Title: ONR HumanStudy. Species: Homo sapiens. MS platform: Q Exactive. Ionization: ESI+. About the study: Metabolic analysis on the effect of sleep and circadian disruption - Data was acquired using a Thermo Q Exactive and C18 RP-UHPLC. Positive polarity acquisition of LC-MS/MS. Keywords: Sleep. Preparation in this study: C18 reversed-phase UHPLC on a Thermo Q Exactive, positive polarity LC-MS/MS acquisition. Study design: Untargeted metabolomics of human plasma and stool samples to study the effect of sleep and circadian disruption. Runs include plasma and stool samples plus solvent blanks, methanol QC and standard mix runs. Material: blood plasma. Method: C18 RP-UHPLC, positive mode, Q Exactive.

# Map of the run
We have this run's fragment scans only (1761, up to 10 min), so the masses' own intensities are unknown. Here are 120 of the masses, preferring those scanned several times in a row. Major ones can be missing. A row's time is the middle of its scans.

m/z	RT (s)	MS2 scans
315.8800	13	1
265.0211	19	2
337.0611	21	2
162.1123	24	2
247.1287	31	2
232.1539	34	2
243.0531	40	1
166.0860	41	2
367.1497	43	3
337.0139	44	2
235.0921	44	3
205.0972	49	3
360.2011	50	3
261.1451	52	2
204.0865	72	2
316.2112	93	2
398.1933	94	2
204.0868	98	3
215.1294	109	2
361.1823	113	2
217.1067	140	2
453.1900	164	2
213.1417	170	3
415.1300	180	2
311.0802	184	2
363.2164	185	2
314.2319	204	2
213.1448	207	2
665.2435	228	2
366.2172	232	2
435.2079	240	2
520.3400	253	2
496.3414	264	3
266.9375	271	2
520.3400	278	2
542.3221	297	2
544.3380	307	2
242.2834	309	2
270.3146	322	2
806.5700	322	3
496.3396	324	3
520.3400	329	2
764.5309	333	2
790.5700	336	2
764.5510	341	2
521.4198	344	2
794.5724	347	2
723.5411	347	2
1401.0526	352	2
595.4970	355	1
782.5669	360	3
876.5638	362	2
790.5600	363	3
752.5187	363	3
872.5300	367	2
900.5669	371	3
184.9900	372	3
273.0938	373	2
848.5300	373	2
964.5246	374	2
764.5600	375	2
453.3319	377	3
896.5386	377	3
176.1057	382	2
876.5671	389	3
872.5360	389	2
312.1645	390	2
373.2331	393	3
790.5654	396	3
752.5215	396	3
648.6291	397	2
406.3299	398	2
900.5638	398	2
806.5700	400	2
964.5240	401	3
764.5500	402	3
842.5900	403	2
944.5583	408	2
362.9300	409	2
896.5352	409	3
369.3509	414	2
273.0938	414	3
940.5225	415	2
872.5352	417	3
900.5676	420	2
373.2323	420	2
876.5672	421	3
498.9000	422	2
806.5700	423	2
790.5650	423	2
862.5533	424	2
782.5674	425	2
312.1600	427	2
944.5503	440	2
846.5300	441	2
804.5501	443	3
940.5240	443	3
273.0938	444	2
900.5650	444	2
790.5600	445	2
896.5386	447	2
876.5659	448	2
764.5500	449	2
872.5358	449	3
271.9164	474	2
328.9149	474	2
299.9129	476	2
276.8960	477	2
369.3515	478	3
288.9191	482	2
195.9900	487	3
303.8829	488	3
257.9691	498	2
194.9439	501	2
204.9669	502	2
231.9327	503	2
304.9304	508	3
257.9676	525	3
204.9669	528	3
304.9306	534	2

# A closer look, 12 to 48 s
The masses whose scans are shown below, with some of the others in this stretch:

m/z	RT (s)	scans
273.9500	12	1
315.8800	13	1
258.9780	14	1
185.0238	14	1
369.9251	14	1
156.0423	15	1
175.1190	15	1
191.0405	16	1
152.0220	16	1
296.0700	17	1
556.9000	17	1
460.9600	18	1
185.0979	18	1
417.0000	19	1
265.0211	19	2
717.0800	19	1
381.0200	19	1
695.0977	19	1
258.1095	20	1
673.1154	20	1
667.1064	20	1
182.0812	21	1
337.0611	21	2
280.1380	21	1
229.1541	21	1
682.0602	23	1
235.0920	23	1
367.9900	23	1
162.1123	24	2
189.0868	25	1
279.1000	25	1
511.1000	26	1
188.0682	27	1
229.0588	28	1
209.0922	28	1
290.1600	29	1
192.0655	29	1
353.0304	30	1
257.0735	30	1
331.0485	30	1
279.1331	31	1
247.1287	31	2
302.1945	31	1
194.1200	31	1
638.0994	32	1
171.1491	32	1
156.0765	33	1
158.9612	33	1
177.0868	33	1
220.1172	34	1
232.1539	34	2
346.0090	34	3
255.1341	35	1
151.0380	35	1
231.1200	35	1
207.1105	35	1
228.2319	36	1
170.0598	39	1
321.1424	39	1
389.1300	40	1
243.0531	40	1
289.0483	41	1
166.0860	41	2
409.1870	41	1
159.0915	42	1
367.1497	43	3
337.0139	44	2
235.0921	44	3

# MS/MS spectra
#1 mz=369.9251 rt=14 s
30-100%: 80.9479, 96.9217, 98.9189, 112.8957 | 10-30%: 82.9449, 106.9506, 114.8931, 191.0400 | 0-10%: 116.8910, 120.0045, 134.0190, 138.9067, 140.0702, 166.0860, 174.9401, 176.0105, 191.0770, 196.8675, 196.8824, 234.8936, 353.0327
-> Reads as inorganic or metal-containing ion.

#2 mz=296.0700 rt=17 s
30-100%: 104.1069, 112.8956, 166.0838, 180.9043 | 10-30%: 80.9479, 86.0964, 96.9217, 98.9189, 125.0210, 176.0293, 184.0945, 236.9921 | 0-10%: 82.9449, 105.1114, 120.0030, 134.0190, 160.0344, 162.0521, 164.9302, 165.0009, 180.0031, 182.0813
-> By mass alone: 86.0964 C5H12N+.

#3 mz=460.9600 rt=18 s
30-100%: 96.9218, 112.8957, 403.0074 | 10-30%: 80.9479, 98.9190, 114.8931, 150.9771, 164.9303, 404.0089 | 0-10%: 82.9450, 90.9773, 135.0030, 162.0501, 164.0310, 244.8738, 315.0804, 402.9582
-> Reads as inorganic or metal-containing ion.

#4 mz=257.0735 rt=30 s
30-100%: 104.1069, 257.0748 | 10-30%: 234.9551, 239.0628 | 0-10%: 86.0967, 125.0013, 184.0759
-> Tentatively Ethylenediaminetriacetic acid, O=C(O)CNCCN(CC(=O)O)CC(=O)O (C8H14N2O6, [M+Na]+). Class: Carboxylic acids and derivatives. Another ion of the same compound would help confirm this.

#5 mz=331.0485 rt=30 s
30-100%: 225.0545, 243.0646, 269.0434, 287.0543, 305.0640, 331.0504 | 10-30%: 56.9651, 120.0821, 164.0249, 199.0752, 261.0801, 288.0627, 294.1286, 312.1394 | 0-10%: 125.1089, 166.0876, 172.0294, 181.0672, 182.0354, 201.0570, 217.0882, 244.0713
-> Reads as calcium adduct ion (CaC15H15O6+).

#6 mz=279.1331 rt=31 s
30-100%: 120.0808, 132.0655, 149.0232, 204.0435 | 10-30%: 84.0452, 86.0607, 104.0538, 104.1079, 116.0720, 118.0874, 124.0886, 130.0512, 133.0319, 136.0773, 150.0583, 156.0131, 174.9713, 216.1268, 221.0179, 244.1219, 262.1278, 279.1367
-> Likely NC(Cc1ccccc1)C(=O)N1CC(O)CC1C(=O)O or a close isomer (C14H18N2O4, [M+H]+).

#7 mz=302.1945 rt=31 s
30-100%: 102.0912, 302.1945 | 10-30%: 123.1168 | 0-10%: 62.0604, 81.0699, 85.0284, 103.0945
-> Tentatively CC1(C)CC(OC(=O)CCC(=O)O)CC(C)(C)N1CCO (C15H27NO5, [M+H]+).
Chance of each structure for C15H27NO5 [M+H]+: CC1(C)CC(OC(=O)CCC(=O)O)CC(C)(C)N1CCO: 65%; CC1(C)CC(O)CC(C)(C)N1CCOC(=O)CCC(=O)O: 5%; CCON1C(C)(C)CC(OC(=O)CCC(=O)O)CC1(C)C: 4%; CC(O)N1C(C)(C)CC(OC(=O)CCC(=O)O)CC1(C)C: 3%; other: 23%

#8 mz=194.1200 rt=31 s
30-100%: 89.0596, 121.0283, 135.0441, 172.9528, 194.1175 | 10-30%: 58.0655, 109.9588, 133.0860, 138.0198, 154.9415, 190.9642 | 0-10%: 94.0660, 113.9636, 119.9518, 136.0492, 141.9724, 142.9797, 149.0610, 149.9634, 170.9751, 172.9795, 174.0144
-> C11H16NO2+; most likely C11H15NO2 as [M+H]+. No structure assigned.

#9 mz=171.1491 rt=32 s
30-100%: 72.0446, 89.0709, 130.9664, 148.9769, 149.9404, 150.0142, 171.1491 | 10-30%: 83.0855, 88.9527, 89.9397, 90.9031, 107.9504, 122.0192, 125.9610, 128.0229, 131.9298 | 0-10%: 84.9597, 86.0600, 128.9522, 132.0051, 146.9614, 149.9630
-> Tentative composition C9H19N2O+. Some main peaks are unassigned, so the spectrum may be mixed.

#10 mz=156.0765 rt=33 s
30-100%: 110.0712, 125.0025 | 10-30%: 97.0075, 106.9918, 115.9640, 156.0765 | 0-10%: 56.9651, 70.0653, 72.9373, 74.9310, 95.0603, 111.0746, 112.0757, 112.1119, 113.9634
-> Likely histidine, NC(Cc1c[nH]cn1)C(=O)O (C6H9N3O2, [M+H]+).

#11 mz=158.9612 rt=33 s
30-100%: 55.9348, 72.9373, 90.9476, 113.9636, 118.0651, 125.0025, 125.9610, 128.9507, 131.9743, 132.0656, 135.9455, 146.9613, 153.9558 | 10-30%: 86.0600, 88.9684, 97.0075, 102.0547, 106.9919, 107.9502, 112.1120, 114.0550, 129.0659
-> Reads as inorganic or metal-containing ion.

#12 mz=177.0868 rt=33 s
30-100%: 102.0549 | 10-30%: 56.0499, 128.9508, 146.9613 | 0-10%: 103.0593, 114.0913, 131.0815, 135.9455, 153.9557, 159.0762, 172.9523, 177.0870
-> Tentatively Ethylenediaminediacetic acid, O=C(O)CNCCNCC(=O)O (C6H12N2O4, [M+H]+). This scan alone may not settle the call.
Chance of each structure for C6H12N2O4 [M+H]+: Ethylenediaminediacetic acid, O=C(O)CNCCNCC(=O)O: 57%; 2-amino-4-(2-aminoacetyl)oxybutanoic acid, NCC(=O)OCCC(N)C(=O)O: 5%; other: 38%

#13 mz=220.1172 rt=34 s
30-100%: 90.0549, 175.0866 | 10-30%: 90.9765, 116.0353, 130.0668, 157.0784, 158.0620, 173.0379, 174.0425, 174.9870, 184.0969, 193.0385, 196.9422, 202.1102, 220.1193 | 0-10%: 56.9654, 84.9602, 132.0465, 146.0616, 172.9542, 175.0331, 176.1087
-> The ion is C9H18NO5+. Some main peaks are unassigned, so the spectrum may be mixed.

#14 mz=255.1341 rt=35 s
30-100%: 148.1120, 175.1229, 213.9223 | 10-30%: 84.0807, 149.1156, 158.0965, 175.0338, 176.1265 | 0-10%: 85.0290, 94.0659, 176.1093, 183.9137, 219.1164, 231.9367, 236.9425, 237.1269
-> Tentatively pyrraline, NC(CCCCn1c(C=O)ccc1CO)C(=O)O (C12H18N2O4, [M+H]+).
Chance of each structure for C12H18N2O4 [M+H]+: pyrraline, NC(CCCCn1c(C=O)ccc1CO)C(=O)O: 68%; other: 32%

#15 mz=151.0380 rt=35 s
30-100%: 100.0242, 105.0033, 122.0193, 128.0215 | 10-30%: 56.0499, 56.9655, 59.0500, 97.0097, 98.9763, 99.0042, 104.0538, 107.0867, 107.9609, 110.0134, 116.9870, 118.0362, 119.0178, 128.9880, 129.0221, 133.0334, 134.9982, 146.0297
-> Reads as magnesium adduct ion (MgC8H8Na+).

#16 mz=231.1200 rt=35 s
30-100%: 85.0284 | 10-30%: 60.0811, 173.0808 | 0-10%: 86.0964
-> By mass alone: 86.0964 C5H12N+.

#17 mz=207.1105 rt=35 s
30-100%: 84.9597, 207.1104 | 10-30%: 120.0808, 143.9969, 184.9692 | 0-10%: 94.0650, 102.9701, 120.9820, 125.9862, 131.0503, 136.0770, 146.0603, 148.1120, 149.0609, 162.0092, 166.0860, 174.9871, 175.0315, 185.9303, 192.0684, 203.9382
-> Tentative composition C9H16N2NaO2+. Another ion of the same compound would help confirm this.

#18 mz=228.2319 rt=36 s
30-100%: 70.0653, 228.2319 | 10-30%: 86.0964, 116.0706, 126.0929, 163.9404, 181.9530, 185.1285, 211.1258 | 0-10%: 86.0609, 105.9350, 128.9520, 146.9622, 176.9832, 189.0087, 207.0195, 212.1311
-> Tentative composition C14H30NO+. This scan alone may not settle the call.

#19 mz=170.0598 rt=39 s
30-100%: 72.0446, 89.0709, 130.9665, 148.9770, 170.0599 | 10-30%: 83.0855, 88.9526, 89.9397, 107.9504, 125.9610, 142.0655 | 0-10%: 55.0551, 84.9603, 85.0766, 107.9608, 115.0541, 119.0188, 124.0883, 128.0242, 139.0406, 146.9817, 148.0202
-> Tentative composition C11H8NO+. Another ion of the same compound would help confirm this. Some main peaks are unassigned, so the spectrum may be mixed.

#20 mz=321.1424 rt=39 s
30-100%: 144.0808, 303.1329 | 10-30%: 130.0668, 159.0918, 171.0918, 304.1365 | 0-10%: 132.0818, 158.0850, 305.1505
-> Formula candidates: C16H21N2O5+, score 0.59. The first would be C16H20N2O5 as [M+H]+. Losses from the precursor: H2O to 303.1329. By mass alone: 171.0918 C11H11N2+, 159.0918 C10H11N2+, 144.0808 C10H10N+. Commonly read as 159.0918 (tryptophan immonium), though other structures fit.

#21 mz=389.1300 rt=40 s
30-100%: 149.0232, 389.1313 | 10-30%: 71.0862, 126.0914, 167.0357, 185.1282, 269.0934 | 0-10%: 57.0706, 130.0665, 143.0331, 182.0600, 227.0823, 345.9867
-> Tentative composition C17H22N2NaO7+.
Chance of each structure for C17H22N2O7 [M+Na]+: O=CC(NC(Cc1c[nH]c2ccccc12)C(=O)O)C(O)C(O)C(O)CO (in silico): 18%; other: 82%

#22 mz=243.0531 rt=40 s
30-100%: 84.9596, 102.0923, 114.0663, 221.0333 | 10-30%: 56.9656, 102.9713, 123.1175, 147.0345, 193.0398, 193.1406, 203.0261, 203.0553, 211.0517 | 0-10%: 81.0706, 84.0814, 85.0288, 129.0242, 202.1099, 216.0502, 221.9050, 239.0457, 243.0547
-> By mass alone: 85.0288 C4H5O2+, 84.0814 C5H10N+, 81.0706 C6H9+.

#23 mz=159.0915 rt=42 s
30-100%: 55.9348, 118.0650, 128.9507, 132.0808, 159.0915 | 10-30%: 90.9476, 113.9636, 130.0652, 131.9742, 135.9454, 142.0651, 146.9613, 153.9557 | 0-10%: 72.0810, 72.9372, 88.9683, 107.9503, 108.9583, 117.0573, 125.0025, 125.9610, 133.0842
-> The ion is C10H11N2+.

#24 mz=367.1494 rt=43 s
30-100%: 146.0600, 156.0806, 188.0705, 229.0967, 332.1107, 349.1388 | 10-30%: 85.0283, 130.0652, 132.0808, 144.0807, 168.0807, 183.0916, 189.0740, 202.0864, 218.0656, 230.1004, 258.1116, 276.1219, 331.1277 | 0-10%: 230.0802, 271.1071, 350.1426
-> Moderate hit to 1-beta-D-Glucopyranosyl-L-tryptophan, NC(Cc1cn(C2OC(CO)C(O)C(O)C2O)c2ccccc12)C(=O)O; C17H22N2O7 as [M+H]+. The formula is firmer than the structure.

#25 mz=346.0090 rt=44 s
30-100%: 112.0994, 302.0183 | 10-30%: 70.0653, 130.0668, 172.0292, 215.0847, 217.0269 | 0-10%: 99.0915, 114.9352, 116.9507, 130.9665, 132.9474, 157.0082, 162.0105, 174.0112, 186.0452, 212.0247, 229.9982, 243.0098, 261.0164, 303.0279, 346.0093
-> Losses from the precursor: CO2 to 302.0183. By mass alone: 99.0915 C5H11N2+, 70.0653 C4H8N+.

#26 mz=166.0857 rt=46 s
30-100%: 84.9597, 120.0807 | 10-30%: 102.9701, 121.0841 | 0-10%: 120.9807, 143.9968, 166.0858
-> Tentative composition C9H12NO2+. This scan alone may not settle the call. Some main peaks are unassigned, so the spectrum may be mixed.

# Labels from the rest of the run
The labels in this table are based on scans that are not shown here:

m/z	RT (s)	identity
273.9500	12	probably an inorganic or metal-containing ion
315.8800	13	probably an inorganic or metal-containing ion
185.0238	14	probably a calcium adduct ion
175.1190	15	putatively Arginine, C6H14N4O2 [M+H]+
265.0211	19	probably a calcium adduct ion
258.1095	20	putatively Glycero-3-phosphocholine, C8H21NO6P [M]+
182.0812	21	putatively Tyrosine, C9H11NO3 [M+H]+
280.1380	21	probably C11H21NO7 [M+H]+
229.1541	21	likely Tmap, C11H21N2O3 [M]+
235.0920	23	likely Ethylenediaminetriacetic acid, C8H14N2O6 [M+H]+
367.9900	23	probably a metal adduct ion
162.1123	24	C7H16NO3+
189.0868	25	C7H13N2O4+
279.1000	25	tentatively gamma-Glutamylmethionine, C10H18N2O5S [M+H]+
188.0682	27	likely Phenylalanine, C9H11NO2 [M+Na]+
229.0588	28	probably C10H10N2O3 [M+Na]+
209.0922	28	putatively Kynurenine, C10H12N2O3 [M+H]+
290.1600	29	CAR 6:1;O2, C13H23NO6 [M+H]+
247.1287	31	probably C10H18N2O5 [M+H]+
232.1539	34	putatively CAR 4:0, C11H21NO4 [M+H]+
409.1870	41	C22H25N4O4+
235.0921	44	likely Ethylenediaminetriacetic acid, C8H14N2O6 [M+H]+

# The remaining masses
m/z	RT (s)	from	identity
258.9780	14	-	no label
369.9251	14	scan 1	probably an inorganic or metal-containing ion
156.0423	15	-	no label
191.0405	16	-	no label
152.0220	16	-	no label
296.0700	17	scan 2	no label
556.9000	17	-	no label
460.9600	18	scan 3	probably an inorganic or metal-containing ion
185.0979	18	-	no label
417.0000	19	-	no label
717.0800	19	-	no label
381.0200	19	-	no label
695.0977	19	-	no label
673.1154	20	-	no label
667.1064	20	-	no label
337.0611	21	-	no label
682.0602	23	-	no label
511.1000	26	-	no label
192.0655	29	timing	probably [M+H-NH3]+ of the molecule that gives 209.0922 (putatively Kynurenine)
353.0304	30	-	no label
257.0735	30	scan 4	tentatively Ethylenediaminetriacetic acid, C8H14N2O6 [M+Na]+
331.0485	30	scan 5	probably a calcium adduct ion
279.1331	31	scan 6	likely NC(Cc1ccccc1)C(=O)N1CC(O)CC1C(=O)O or an isomer, C14H18N2O4 [M+H]+
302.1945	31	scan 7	tentatively CC1(C)CC(OC(=O)CCC(=O)O)CC(C)(C)N1CCO, C15H27NO5 [M+H]+, usually a lab contaminant
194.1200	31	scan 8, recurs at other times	probably C11H15NO2 [M+H]+ (perhaps background, or a peak's tail)
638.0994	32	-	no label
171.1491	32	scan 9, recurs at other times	tentatively C9H19N2O+ (the spectrum may be mixed) (perhaps background, or a peak's tail)
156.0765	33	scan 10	likely histidine, C6H9N3O2 [M+H]+
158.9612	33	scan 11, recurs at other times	probably an inorganic or metal-containing ion (perhaps background, or a peak's tail)
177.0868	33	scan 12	tentatively Ethylenediaminediacetic acid, C6H12N2O4 [M+H]+
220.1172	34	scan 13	probably C9H18NO5+ (the spectrum may be mixed)
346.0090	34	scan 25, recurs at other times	no label (perhaps background, or a peak's tail)
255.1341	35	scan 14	tentatively pyrraline, C12H18N2O4 [M+H]+
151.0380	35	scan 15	probably a magnesium adduct ion
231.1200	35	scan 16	no label
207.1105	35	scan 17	tentatively C9H16N2NaO2+
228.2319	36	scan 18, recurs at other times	tentatively C14H30NO+ (perhaps background, or a peak's tail)
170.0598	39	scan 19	tentatively C11H8NO+ (the spectrum may be mixed)
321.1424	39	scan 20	no label
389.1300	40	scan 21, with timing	probably [M+Na]+ of the molecule that gives 367.1497 (tentatively 1-beta-D-Glucopyranosyl-L-tryptophan or an isomer)
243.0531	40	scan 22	no label
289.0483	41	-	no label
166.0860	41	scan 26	tentatively C9H12NO2+ (the spectrum may be mixed)
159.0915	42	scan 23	probably C10H11N2+
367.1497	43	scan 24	tentatively 1-beta-D-Glucopyranosyl-L-tryptophan or an isomer, C17H22N2O7 [M+H]+
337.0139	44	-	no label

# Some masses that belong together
- At 28 s, 2 masses probably come from one molecule, putatively Kynurenine (C10H12N2O3): 209.0922 [M+H]+ and 192.0655 [M+H-NH3]+.
- At 43 s, 2 masses probably come from one molecule, tentatively 1-beta-D-Glucopyranosyl-L-tryptophan or an isomer (C17H22N2O7): 367.1497 [M+H]+ and 389.1300 [M+Na]+.